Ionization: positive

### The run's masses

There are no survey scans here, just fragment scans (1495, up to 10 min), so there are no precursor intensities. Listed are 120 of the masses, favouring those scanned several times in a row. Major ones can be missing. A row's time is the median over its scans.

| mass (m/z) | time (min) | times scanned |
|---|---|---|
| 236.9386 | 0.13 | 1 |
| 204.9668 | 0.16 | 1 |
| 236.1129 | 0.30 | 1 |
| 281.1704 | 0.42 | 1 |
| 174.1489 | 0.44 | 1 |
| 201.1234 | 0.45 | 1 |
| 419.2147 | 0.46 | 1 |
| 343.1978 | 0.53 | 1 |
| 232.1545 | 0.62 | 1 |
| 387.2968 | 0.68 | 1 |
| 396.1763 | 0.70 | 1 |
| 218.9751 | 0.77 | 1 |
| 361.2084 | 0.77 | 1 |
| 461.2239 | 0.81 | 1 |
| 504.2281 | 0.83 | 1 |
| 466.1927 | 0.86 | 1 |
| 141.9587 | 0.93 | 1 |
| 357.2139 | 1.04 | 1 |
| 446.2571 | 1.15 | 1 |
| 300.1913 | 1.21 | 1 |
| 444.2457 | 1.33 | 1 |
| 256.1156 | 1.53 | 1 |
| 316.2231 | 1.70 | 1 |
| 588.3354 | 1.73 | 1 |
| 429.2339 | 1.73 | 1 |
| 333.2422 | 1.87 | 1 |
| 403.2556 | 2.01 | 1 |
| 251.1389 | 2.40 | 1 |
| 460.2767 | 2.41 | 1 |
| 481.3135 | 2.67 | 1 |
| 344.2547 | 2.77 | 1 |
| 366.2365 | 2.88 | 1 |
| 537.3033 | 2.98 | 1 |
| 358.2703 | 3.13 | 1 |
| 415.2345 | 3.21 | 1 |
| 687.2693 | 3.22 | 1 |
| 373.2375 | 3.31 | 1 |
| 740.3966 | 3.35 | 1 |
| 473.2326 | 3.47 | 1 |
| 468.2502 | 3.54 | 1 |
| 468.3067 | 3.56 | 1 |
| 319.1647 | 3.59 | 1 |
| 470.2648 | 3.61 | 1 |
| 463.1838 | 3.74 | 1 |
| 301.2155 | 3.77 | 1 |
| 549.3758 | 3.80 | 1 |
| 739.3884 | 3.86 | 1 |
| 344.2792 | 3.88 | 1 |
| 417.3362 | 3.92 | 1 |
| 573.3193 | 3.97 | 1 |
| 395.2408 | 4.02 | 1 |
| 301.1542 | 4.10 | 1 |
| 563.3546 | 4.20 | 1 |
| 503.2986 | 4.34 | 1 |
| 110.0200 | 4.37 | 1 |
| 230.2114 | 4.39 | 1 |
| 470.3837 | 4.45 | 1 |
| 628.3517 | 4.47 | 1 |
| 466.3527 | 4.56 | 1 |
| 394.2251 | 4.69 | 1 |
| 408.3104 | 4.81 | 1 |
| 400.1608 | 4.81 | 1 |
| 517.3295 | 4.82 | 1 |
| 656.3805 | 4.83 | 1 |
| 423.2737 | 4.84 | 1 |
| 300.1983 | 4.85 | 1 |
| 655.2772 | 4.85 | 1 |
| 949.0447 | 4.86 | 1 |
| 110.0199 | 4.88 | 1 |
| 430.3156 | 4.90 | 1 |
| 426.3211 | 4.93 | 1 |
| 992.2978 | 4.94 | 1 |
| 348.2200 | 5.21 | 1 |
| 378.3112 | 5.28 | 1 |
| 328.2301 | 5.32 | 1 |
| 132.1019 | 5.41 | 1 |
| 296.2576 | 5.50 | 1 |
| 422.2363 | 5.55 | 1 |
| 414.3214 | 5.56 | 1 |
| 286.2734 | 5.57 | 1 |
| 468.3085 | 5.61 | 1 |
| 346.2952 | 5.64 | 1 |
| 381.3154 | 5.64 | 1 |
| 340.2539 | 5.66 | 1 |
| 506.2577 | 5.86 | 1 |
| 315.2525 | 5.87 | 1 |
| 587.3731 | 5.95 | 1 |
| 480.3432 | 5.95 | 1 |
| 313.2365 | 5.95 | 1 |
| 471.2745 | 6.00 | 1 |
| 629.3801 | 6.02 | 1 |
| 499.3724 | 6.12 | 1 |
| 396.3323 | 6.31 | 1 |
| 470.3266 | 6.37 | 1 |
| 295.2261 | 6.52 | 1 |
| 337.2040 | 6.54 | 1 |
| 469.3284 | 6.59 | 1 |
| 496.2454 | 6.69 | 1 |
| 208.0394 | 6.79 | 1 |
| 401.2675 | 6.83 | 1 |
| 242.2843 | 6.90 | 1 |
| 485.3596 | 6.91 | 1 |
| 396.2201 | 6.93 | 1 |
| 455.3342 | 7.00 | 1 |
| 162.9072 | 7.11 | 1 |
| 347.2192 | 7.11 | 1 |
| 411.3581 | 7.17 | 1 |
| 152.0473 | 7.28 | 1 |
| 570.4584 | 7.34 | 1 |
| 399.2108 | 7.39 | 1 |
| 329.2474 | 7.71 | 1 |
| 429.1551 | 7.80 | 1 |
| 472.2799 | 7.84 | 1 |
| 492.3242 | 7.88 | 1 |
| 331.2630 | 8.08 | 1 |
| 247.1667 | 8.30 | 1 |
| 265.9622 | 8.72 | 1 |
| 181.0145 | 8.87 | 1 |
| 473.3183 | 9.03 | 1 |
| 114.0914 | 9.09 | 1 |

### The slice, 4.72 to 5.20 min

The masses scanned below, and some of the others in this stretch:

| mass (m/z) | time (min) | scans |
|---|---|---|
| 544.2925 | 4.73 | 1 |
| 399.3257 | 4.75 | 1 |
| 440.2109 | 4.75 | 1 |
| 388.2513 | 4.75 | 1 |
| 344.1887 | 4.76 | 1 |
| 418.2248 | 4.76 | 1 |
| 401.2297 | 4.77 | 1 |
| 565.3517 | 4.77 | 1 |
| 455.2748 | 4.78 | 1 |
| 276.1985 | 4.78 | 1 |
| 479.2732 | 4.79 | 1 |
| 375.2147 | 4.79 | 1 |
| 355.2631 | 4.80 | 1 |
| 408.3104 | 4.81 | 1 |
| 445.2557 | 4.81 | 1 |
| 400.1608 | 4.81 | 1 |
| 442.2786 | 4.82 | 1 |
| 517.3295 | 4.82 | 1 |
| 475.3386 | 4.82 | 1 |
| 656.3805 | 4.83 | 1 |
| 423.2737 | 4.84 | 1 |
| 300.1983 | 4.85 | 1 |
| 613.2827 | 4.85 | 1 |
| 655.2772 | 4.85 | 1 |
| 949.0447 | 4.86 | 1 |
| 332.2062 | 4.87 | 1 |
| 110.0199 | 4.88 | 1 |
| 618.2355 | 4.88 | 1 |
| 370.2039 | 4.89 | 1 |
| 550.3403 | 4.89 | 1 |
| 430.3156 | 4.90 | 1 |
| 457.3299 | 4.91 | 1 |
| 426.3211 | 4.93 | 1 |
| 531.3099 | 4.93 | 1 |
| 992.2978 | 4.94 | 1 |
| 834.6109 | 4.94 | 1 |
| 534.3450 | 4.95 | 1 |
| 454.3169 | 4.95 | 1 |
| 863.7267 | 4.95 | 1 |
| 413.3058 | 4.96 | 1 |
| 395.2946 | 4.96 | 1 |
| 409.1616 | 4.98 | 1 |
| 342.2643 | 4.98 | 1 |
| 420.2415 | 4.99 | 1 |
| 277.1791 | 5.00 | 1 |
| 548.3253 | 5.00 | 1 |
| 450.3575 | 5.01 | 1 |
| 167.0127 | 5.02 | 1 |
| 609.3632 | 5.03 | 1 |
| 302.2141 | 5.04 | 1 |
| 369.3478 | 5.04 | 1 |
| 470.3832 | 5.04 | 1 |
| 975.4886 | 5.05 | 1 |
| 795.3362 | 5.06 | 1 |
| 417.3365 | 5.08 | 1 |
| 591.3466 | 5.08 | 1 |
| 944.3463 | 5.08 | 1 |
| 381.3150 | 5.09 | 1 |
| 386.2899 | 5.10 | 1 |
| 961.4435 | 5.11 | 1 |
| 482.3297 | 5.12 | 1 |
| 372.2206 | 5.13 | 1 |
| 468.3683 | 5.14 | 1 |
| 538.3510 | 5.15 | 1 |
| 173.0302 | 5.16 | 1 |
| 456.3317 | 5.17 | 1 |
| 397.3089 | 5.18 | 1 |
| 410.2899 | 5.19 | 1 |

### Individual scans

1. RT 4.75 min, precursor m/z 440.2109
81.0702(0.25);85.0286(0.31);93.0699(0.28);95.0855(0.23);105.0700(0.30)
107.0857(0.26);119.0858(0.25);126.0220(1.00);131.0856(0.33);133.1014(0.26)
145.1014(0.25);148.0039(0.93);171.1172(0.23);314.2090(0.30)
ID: Fragments with one fitting formula: 171.1172 C13H15+, 145.1014 C11H13+, 133.1014 C10H13+, 131.0856 C10H11+, 119.0858 C9H11+, 107.0857 C8H11+, 105.0700 C8H9+, 95.0855 C7H11+, 93.0699 C7H9+, 85.0286 C4H5O2+, 81.0702 C6H9+. No confident formula. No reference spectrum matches.

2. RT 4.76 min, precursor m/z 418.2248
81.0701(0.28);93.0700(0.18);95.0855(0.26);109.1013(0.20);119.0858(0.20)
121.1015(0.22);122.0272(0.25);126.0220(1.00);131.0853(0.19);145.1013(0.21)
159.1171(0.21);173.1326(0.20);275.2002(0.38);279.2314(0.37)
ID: Best ion formula, uncertain: C20H36NO6S+. (p = 0.69).
Assigned peaks: 279.2314 C18H31O2+ loss of C2H5NO4S; 275.2002 C18H27O2+; 173.1326 C13H17+; 159.1171 C12H15+; 145.1013 C11H13+; 131.0853 C10H11+; 126.0220 C2H8NO3S+; 122.0272 C3H8NO2S+; 121.1015 C9H13+; 119.0858 C9H11+; 109.1013 C8H13+; 95.0855 C7H11+; 93.0700 C7H9+; 81.0701 C6H9+

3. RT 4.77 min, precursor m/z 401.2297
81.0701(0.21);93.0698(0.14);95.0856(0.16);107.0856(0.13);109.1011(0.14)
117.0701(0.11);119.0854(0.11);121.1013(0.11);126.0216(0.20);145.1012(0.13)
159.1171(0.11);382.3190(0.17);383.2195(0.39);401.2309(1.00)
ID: Best ion formula, uncertain: C22H34NaO5+. (p = 0.80).
Assigned peaks: 401.2309 C22H34NaO5+ precursor; 383.2195 C22H32NaO4+ loss of H2O; 159.1171 C12H15+; 145.1012 C11H13+; 121.1013 C9H13+; 119.0854 C9H11+; 117.0701 C9H9+; 109.1011 C8H13+; 107.0856 C8H11+; 95.0856 C7H11+; 93.0698 C7H9+; 81.0701 C6H9+

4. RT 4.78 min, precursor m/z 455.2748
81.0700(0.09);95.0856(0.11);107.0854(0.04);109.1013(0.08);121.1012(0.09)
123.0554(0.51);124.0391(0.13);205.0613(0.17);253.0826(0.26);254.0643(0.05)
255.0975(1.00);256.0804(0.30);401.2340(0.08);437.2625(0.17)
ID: Best ion formula, uncertain: C23H39N2O7+. (p = 0.78).
Assigned peaks: 255.0975 C11H15N2O5+; 253.0826 C11H13N2O5+; 205.0613 C10H9N2O3+; 124.0391 C6H6NO2+; 123.0554 C6H7N2O+; 121.1012 C9H13+; 109.1013 C8H13+; 107.0854 C8H11+; 95.0856 C7H11+; 81.0700 C6H9+

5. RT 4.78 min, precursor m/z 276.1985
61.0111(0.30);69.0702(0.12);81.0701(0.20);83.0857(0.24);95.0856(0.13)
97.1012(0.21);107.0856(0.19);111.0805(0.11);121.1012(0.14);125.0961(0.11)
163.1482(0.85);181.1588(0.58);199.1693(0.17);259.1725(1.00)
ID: Mass differences fit NH3 to 259.1725. Formula candidates: C14H30NO2S+, score 0.63. The first would be C14H29NO2S as [M+H]+. Assuming C14H30NO2S+: fragment formulas: 259.1725 C14H27O2S+, 199.1693 C12H23O2+, 181.1588 C12H21O+, 163.1482 C12H19+, 125.0961 C8H13O+, 121.1012 C9H13+, 111.0805 C7H11O+, 107.0856 C8H11+, 97.1012 C7H13+, 95.0856 C7H11+, 83.0857 C6H11+, 81.0701 C6H9+, 69.0702 C5H9+, 61.0111 C2H5S+. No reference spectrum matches.

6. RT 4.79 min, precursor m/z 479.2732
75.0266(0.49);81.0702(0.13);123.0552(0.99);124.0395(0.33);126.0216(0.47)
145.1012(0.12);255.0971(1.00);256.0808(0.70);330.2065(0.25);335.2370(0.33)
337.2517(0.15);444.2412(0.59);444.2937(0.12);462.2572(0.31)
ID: Fragments with one fitting formula: 145.1012 C11H13+, 124.0395 C6H6NO2+, 123.0552 C6H7N2O+, 81.0702 C6H9+. No confident formula. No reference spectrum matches.

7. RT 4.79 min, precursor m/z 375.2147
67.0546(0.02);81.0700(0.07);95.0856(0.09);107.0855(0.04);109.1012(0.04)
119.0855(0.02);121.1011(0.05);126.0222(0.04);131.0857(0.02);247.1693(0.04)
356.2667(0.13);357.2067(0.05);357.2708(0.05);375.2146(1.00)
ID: Best ion formula, uncertain: C20H32NaO5+. (p = 0.56).
Assigned peaks: 375.2146 C20H32NaO5+ precursor; 247.1693 C16H23O2+ loss of C4H9NaO3; 131.0857 C10H11+; 121.1011 C9H13+; 119.0855 C9H11+; 109.1012 C8H13+; 107.0855 C8H11+; 95.0856 C7H11+; 81.0700 C6H9+; 67.0546 C5H7+

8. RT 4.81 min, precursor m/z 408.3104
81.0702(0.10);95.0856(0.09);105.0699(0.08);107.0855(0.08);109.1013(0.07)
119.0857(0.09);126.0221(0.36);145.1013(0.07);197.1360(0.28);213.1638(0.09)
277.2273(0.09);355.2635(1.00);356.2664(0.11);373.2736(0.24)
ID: Tentatively 7alpha-hydroxy-3-oxo-5beta-cholan-24-oate, CC(CCC(=O)O)C1CCC2C3C(O)CC4CC(=O)CCC4(C)C3CCC12C or a related isomer (C24H38O4, [M+NH4]+). (p = 0.66). Likely class: Steroids and steroid derivatives.
Assigned peaks: 373.2736 C24H37O3+ loss of H2O + NH3; 355.2635 C24H35O2+ loss of 2 H2O + NH3; 213.1638 C16H21+; 145.1013 C11H13+; 119.0857 C9H11+; 109.1013 C8H13+; 107.0855 C8H11+; 105.0699 C8H9+; 95.0856 C7H11+; 81.0702 C6H9+

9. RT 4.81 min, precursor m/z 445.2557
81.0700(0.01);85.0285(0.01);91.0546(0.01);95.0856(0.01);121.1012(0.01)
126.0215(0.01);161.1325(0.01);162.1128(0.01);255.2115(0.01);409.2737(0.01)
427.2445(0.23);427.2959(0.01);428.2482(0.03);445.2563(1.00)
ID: Ion C24H38NaO6+, likely [M+Na]+ of C24H38O6; structure open. (p = 0.89).
Assigned peaks: 445.2563 C24H38NaO6+ precursor; 427.2445 C24H36NaO5+ loss of H2O; 255.2115 C19H27+ loss of C5H11NaO6; 95.0856 C7H11+; 85.0285 C4H5O2+; 81.0700 C6H9+

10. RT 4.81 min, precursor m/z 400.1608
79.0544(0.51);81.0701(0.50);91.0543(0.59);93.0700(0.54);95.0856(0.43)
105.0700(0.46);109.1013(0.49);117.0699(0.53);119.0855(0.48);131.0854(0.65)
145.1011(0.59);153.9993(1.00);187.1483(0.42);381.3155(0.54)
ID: Best ion formula, uncertain: C19H30NO4S2+. (p = 0.55).
Assigned peaks: 187.1483 C14H19+; 153.9993 C3H8NO2S2+; 145.1011 C11H13+; 131.0854 C10H11+; 119.0855 C9H11+; 117.0699 C9H9+; 109.1013 C8H13+; 105.0700 C8H9+; 95.0856 C7H11+; 93.0700 C7H9+; 91.0543 C7H7+; 81.0701 C6H9+; 79.0544 C6H7+
Structure candidates for C19H29NO4S2 [M+H]+, most likely first: 0.11 CCOC(=O)CC1CC(C(C)C)C(CNS(=O)(=O)c2cccs2)C=C1C; 0.89 something else

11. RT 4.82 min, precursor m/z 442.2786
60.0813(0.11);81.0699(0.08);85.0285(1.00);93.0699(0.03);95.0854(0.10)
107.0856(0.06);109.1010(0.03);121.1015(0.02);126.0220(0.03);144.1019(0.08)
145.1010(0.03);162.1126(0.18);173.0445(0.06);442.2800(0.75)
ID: Fragments with one fitting formula: 162.1126 C7H16NO3+, 144.1019 C7H14NO2+, 107.0856 C8H11+, 95.0854 C7H11+, 85.0285 C4H5O2+, 81.0699 C6H9+, 60.0813 C3H10N+. Formula candidates: C23H40NO7+, score 0.33. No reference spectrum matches.

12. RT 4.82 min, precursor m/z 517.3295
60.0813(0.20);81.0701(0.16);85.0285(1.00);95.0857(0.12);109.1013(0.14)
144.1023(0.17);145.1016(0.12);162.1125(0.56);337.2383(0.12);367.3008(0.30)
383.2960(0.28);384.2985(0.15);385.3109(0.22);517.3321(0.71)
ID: Fragments with one fitting formula: 162.1125 C7H16NO3+, 145.1016 C11H13+, 144.1023 C7H14NO2+, 109.1013 C8H13+, 95.0857 C7H11+, 85.0285 C4H5O2+, 81.0701 C6H9+, 60.0813 C3H10N+. No confident formula. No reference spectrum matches.

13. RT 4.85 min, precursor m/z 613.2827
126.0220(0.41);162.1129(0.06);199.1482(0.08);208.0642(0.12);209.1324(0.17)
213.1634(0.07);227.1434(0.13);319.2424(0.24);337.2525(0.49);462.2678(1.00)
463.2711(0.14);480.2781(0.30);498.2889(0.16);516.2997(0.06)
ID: The ion is C26H49N2O10S2+.

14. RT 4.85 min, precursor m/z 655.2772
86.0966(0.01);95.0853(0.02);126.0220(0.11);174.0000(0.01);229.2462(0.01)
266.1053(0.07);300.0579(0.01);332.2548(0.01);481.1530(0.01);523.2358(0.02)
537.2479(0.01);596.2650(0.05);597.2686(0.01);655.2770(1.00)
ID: Best ion formula, uncertain: C36H39N4O8+. A better scan would help confirm this. (p = 0.77).
Assigned peaks: 655.2770 C36H39N4O8+ precursor; 266.1053 C16H14N2O2+•; 95.0853 C7H11+; 86.0966 C5H12N+

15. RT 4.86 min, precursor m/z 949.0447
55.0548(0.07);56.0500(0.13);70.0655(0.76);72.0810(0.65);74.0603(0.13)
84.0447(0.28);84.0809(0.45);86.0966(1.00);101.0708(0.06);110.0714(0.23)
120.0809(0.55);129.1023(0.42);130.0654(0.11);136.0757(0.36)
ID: Fragments with one fitting formula: 136.0757 C8H10NO+, 130.0654 C9H8N+, 129.1023 C6H13N2O+, 120.0809 C8H10N+, 110.0714 C5H8N3+, 101.0708 C4H9N2O+, 86.0966 C5H12N+, 84.0809 C5H10N+, 84.0447 C4H6NO+, 74.0603 C3H8NO+, 72.0810 C4H10N+, 70.0655 C4H8N+, 56.0500 C3H6N+, 55.0548 C4H7+. No confident formula. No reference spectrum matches.

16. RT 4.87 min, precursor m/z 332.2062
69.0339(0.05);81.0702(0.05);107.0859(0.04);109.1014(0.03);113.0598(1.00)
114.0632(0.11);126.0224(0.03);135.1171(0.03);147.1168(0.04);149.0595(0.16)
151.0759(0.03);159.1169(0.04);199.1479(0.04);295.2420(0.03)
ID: Formula candidates: C16H30NO6+, score 0.61. Assuming C16H30NO6+: fragment formulas: 149.0595 C9H9O2+, 113.0598 C6H9O2+, 81.0702 C6H9+, 69.0339 C4H5O+. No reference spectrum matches.

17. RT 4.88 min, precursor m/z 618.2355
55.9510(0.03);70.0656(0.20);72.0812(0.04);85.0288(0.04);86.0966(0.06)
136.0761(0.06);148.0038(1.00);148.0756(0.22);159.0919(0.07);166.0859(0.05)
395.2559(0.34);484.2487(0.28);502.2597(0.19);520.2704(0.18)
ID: Tentatively 3-Sulfocholyltaurine, CC(CCC(=O)NCCS(=O)(=O)O)C1CCC2C3C(O)CC4CC(OS(=O)(=O)O)CCC4(C)C3CC(O)C12C or a related isomer (C26H45NO10S2, [M+Na]+). (p = 0.51). Likely class: Steroids and steroid derivatives.
Assigned peaks: 520.2704 C26H43NNaO6S+ loss of H2O4S; 502.2597 C25H42O8S+•; 166.0859 C9H12NO2+; 148.0756 C9H10NO+; 136.0761 C8H10NO+; 86.0966 C5H12N+; 70.0656 C4H8N+
Structure candidates for C26H45NO10S2 [M+Na]+, most likely first: 0.13 3-Sulfocholyltaurine, CC(CCC(=O)NCCS(=O)(=O)O)C1CCC2C3C(O)CC4CC(OS(=O)(=O)O)CCC4(C)C3CC(O)C12C; 0.09 CC(CCC(=O)NCCS(=O)(=O)O)C1CCC2C3C(OS(=O)(=O)O)CC4CC(O)CCC4(C)C3CC(O)C12C; 0.07 CC(CCC(=O)NCCS(=O)(=O)O)C1CCC2C3C(OS(=O)(=O)O)C(O)C4CC(O)CCC4(C)C3CCC12C; 0.71 something else

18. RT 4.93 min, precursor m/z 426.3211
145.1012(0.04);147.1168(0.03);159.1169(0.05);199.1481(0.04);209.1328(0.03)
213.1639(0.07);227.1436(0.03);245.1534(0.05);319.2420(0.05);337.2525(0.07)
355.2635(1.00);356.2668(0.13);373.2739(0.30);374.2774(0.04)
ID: Putatively cholic acid (C24H40O5, [M+NH4]+): C1(O)CCC2(C)C(C1)CC(O)C1C2CC(O)C2(C)C(C(C)CCC(=O)O)CCC12.
Assigned peaks: 373.2739 C24H37O3+ loss of 2 H2O + NH3; 355.2635 C24H35O2+; 337.2525 C24H33O+; 227.1436 C16H19O+; 213.1639 C16H21+; 209.1328 C16H17+; 199.1481 C15H19+; 159.1169 C12H15+; 147.1168 C11H15+; 145.1012 C11H13+

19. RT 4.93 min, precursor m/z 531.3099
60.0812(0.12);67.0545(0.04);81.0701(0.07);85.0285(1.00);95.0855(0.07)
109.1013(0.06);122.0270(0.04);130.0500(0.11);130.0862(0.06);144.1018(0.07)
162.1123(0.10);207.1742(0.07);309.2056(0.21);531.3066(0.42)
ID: Formula candidates: C26H47N2O7S+, score 0.73. Assuming C26H47N2O7S+: fragments: 309.2056 C18H29O4+, 207.1742 C14H23O+, 162.1123 C7H16NO3+, 144.1018 C7H14NO2+, 130.0862 C6H12NO2+, 130.0500 C5H8NO3+, 122.0270 C3H8NO2S+, 109.1013 C8H13+, 95.0855 C7H11+, 85.0285 C4H5O2+, 81.0701 C6H9+, 67.0545 C5H7+, 60.0812 C3H10N+. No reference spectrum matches.

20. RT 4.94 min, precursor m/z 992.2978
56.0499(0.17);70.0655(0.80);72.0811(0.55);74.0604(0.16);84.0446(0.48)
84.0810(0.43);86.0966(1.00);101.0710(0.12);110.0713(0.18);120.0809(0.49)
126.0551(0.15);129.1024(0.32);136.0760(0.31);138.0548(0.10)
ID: Fragments with one fitting formula: 136.0760 C8H10NO+, 129.1024 C6H13N2O+, 126.0551 C6H8NO2+, 120.0809 C8H10N+, 110.0713 C5H8N3+, 101.0710 C4H9N2O+, 86.0966 C5H12N+, 84.0810 C5H10N+, 84.0446 C4H6NO+, 74.0604 C3H8NO+, 72.0811 C4H10N+, 70.0655 C4H8N+, 56.0499 C3H6N+. No confident formula. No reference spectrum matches.

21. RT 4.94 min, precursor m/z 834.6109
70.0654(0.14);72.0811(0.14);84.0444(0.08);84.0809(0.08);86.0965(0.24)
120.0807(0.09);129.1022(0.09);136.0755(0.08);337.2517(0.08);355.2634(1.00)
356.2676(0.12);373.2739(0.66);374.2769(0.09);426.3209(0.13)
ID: Comes out with scan 18, and the two masses fit one molecule, C24H40O5, as [M+NH4]+ there and [2M+NH4]+ here. The ion is then C48H84NO10+.
Assigned peaks: 426.3209 C24H44NO5+; 373.2739 C24H37O3+; 355.2634 C24H35O2+; 337.2517 C24H33O+; 136.0755 C8H10NO+; 120.0807 C8H10N+; 86.0965 C5H12N+; 84.0809 C5H10N+; 84.0444 C4H6NO+; 72.0811 C4H10N+; 70.0654 C4H8N+

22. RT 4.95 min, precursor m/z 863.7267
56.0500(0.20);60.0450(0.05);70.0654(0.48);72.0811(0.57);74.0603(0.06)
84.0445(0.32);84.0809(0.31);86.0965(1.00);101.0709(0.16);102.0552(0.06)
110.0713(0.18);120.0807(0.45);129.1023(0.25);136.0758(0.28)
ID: Fragments with one fitting formula: 136.0758 C8H10NO+, 129.1023 C6H13N2O+, 120.0807 C8H10N+, 110.0713 C5H8N3+, 102.0552 C4H8NO2+, 101.0709 C4H9N2O+, 86.0965 C5H12N+, 84.0809 C5H10N+, 84.0445 C4H6NO+, 74.0603 C3H8NO+, 72.0811 C4H10N+, 70.0654 C4H8N+, 56.0500 C3H6N+. No confident formula. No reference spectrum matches.

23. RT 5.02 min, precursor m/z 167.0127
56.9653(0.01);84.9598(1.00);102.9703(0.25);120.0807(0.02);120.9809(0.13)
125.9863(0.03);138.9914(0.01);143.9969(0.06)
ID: Reads as inorganic or metal-containing ion. (p = 0.80)

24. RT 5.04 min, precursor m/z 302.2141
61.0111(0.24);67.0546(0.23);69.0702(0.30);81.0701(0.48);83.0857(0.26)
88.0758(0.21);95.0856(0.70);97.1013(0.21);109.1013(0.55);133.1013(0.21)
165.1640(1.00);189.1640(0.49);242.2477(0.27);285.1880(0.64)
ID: Best ion formula, uncertain: C16H32NO2S+. (p = 0.81).
Assigned peaks: 285.1880 C16H29O2S+ loss of NH3; 242.2477 C15H32NO+ loss of COS; 189.1640 C14H21+; 165.1640 C12H21+ loss of C4H11NO2S; 133.1013 C10H13+; 109.1013 C8H13+ loss of C8H19NO2S; 97.1013 C7H13+; 95.0856 C7H11+; 88.0758 C4H10NO+; 83.0857 C6H11+; 81.0701 C6H9+; 69.0702 C5H9+; 67.0546 C5H7+; 61.0111 C2H5S+

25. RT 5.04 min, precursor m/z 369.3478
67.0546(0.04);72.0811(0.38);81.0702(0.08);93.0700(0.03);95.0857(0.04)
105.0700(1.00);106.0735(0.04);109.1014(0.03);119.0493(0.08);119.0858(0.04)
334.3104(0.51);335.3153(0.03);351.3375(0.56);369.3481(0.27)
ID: Tentatively the lipid FA 18:1;O amide of putrescine (C22H44N2O2, [M+H]+). (p = 0.81).
Assigned peaks: 369.3481 C22H45N2O2+ precursor; 351.3375 C22H43N2O+ loss of H2O; 334.3104 C22H40NO+ loss of H2O + NH3; 119.0858 C9H11+; 119.0493 C8H7O+; 105.0700 C8H9+; 81.0702 C6H9+; 72.0811 C4H10N+; 67.0546 C5H7+

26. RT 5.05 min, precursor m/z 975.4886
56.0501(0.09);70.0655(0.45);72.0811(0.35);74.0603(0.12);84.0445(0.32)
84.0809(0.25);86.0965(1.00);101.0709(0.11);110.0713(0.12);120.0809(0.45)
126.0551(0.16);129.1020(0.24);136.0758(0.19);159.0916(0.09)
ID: Fragments with one fitting formula: 159.0916 C10H11N2+, 136.0758 C8H10NO+, 126.0551 C6H8NO2+, 120.0809 C8H10N+, 110.0713 C5H8N3+, 101.0709 C4H9N2O+, 86.0965 C5H12N+, 84.0809 C5H10N+, 84.0445 C4H6NO+, 74.0603 C3H8NO+, 72.0811 C4H10N+, 70.0655 C4H8N+, 56.0501 C3H6N+. No confident formula. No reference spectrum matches.

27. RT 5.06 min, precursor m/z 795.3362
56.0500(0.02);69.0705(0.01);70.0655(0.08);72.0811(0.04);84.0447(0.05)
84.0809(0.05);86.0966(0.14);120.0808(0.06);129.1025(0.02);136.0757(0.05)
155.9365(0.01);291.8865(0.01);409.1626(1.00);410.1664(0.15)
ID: Fragments with one fitting formula: 136.0757 C8H10NO+, 120.0808 C8H10N+, 86.0966 C5H12N+, 84.0809 C5H10N+, 70.0655 C4H8N+. No confident formula. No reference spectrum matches.

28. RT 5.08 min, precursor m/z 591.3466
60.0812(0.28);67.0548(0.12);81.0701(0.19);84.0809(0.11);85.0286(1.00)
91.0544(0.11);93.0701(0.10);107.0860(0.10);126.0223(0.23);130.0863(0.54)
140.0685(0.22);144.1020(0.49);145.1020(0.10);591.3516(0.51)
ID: Fragments with one fitting formula: 145.1020 C11H13+, 144.1020 C7H14NO2+, 130.0863 C6H12NO2+, 107.0860 C8H11+, 93.0701 C7H9+, 91.0544 C7H7+, 85.0286 C4H5O2+, 84.0809 C5H10N+, 81.0701 C6H9+, 67.0548 C5H7+, 60.0812 C3H10N+. Formula candidates: C32H51N2O6S+, score 0.20. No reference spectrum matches.

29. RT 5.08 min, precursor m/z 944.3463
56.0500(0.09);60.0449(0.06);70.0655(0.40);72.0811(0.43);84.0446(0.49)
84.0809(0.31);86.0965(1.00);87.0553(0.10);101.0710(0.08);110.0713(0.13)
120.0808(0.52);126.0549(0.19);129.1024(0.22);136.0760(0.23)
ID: Fragments with one fitting formula: 136.0760 C8H10NO+, 129.1024 C6H13N2O+, 126.0549 C6H8NO2+, 120.0808 C8H10N+, 110.0713 C5H8N3+, 101.0710 C4H9N2O+, 87.0553 C3H7N2O+, 86.0965 C5H12N+, 84.0809 C5H10N+, 84.0446 C4H6NO+, 72.0811 C4H10N+, 70.0655 C4H8N+, 60.0449 C2H6NO+, 56.0500 C3H6N+. No confident formula. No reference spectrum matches.

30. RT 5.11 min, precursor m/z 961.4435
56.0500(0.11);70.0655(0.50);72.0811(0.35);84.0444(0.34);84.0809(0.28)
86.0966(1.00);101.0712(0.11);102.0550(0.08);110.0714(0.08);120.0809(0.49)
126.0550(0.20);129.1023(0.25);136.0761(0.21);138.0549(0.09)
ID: Fragments with one fitting formula: 138.0549 C7H8NO2+, 136.0761 C8H10NO+, 129.1023 C6H13N2O+, 126.0550 C6H8NO2+, 120.0809 C8H10N+, 110.0714 C5H8N3+, 102.0550 C4H8NO2+, 101.0712 C4H9N2O+, 86.0966 C5H12N+, 84.0809 C5H10N+, 84.0444 C4H6NO+, 72.0811 C4H10N+, 70.0655 C4H8N+, 56.0500 C3H6N+. No confident formula. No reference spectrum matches.

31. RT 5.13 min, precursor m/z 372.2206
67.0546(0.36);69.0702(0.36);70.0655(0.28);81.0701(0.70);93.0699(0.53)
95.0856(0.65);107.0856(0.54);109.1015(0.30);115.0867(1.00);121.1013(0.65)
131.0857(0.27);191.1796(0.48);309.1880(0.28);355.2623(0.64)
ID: Ion C19H34NO4S+, likely [M+H]+ of C19H33NO4S; structure open. (p = 0.89).
Assigned peaks: 309.1880 C18H29O2S+ loss of CH5NO2; 191.1796 C14H23+ loss of C5H11NO4S; 131.0857 C10H11+; 121.1013 C9H13+; 109.1015 C8H13+; 107.0856 C8H11+; 95.0856 C7H11+; 93.0699 C7H9+; 81.0701 C6H9+; 70.0655 C4H8N+; 69.0702 C5H9+; 67.0546 C5H7+
Structure candidates for C19H33NO4S [M+H]+, most likely first: 0.10 CCCCCCCCCC=CC=CC(CC(=O)O)SCC(N)C(=O)O (in silico); 0.90 something else

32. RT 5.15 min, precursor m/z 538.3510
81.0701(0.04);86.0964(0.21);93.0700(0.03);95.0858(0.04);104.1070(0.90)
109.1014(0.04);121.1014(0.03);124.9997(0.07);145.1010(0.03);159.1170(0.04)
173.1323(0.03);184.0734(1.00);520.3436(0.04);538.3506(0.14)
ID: Probably LPC 18:1;O, C26H52NO8P, as [M+H]+. (p = 0.89).
Assigned peaks: 538.3506 C26H53NO8P+ precursor; 184.0734 C5H15NO4P+; 124.9997 C2H6O4P+; 104.1070 C5H14NO+; 95.0858 C7H11+; 86.0964 C5H12N+; 81.0701 C6H9+

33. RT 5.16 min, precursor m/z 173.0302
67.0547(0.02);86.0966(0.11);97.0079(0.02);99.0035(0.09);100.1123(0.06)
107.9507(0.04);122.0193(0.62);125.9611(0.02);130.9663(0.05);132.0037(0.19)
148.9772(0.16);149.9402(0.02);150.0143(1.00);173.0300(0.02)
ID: No confident formula. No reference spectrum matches.

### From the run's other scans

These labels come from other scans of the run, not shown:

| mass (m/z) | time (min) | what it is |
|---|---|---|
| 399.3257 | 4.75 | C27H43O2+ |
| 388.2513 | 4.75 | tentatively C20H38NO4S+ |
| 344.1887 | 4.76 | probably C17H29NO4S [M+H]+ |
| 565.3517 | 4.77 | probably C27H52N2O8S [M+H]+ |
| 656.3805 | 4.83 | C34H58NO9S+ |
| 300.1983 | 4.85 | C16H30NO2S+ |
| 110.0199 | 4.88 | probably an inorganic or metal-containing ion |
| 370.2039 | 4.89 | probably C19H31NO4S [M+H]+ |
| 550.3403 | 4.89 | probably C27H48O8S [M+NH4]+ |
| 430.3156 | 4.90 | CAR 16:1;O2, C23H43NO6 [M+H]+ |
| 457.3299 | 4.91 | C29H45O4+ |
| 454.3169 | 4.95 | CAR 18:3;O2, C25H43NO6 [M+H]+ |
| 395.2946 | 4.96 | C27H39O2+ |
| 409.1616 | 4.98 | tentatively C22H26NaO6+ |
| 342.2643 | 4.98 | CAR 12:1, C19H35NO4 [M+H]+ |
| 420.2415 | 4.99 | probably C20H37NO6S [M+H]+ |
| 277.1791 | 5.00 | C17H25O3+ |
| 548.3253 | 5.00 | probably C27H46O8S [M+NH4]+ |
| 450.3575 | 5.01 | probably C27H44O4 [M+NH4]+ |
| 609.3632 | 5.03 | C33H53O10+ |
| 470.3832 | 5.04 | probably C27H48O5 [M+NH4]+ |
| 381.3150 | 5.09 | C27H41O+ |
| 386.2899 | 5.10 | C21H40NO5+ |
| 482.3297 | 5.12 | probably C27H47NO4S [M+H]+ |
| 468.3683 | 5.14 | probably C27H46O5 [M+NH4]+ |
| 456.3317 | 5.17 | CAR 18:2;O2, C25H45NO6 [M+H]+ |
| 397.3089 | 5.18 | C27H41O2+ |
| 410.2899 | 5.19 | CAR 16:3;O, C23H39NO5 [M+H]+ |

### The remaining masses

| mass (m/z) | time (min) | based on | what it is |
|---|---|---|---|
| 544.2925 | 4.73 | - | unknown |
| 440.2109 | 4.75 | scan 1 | unknown |
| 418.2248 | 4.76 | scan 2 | tentatively C20H36NO6S+ |
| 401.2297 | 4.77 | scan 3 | tentatively C22H34NaO5+ |
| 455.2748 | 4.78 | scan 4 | tentatively C23H39N2O7+ |
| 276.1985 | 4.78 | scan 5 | unknown |
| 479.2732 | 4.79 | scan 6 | unknown |
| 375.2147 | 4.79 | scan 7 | tentatively C20H32NaO5+ |
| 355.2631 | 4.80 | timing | probably [M+H-2H2O]+ of the molecule that gives 408.3104 (tentatively 7alpha-hydroxy-3-oxo-5beta-cholan-24-oate or an isomer) |
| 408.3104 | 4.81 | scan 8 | tentatively 7alpha-hydroxy-3-oxo-5beta-cholan-24-oate or an isomer, C24H38O4 [M+NH4]+ |
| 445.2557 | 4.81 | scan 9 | probably C24H38O6 [M+Na]+ |
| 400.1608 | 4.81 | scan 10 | tentatively C19H30NO4S2+ |
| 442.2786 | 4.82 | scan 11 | unknown |
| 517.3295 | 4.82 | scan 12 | unknown |
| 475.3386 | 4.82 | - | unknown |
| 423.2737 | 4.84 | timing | probably [M+H]+ of the molecule that gives 445.2557 (C24H38O6) |
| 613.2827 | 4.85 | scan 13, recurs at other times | probably C26H49N2O10S2+ (perhaps background, or a peak's tail) |
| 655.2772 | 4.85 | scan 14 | tentatively C36H39N4O8+ |
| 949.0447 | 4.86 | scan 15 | unknown |
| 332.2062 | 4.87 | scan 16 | unknown |
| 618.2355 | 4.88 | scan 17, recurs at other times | tentatively 3-Sulfocholyltaurine or an isomer, C26H45NO10S2 [M+Na]+ (perhaps background, or a peak's tail) |
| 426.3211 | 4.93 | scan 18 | putatively cholic acid, C24H40O5 [M+NH4]+ |
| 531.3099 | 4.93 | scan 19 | unknown |
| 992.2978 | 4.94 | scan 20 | unknown |
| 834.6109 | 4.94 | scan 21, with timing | probably [2M+NH4]+ of the molecule that gives 426.3211 (putatively cholic acid) |
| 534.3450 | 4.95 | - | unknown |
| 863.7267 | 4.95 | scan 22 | unknown |
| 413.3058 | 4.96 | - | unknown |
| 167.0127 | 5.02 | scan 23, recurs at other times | probably an inorganic or metal-containing ion (perhaps background, or a peak's tail) |
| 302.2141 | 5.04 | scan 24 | tentatively C16H32NO2S+ |
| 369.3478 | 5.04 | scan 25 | tentatively FA 18:1;O amide of putrescine, C22H44N2O2 [M+H]+ |
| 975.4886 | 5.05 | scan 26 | unknown |
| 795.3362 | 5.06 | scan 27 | unknown |
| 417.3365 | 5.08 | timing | probably [M+H-2H2O]+ of the molecule that gives 470.3832 (C27H48O5) |
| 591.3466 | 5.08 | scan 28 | unknown |
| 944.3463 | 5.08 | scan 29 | unknown |
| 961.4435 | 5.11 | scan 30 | unknown |
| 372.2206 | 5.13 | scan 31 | probably C19H33NO4S [M+H]+ |
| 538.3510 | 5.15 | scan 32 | likely LPC 18:1;O, C26H52NO8P [M+H]+ |
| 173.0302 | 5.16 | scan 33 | unknown |

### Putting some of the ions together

- At 4.81 min, 2 masses probably come from one molecule, tentatively 7alpha-hydroxy-3-oxo-5beta-cholan-24-oate or an isomer (C24H38O4): 408.3104 [M+NH4]+ and 355.2631 [M+H-2H2O]+.
- At 4.81 min, 2 masses probably come from one molecule, C24H38O6: 445.2557 [M+Na]+ and 423.2737 [M+H]+.
- At 4.93 min, 2 masses probably come from one molecule, putatively cholic acid (C24H40O5): 426.3211 [M+NH4]+ and 834.6109 [2M+NH4]+.
- At 5.04 min, 2 masses probably come from one molecule, C27H48O5: 470.3832 [M+NH4]+ and 417.3365 [M+H-2H2O]+.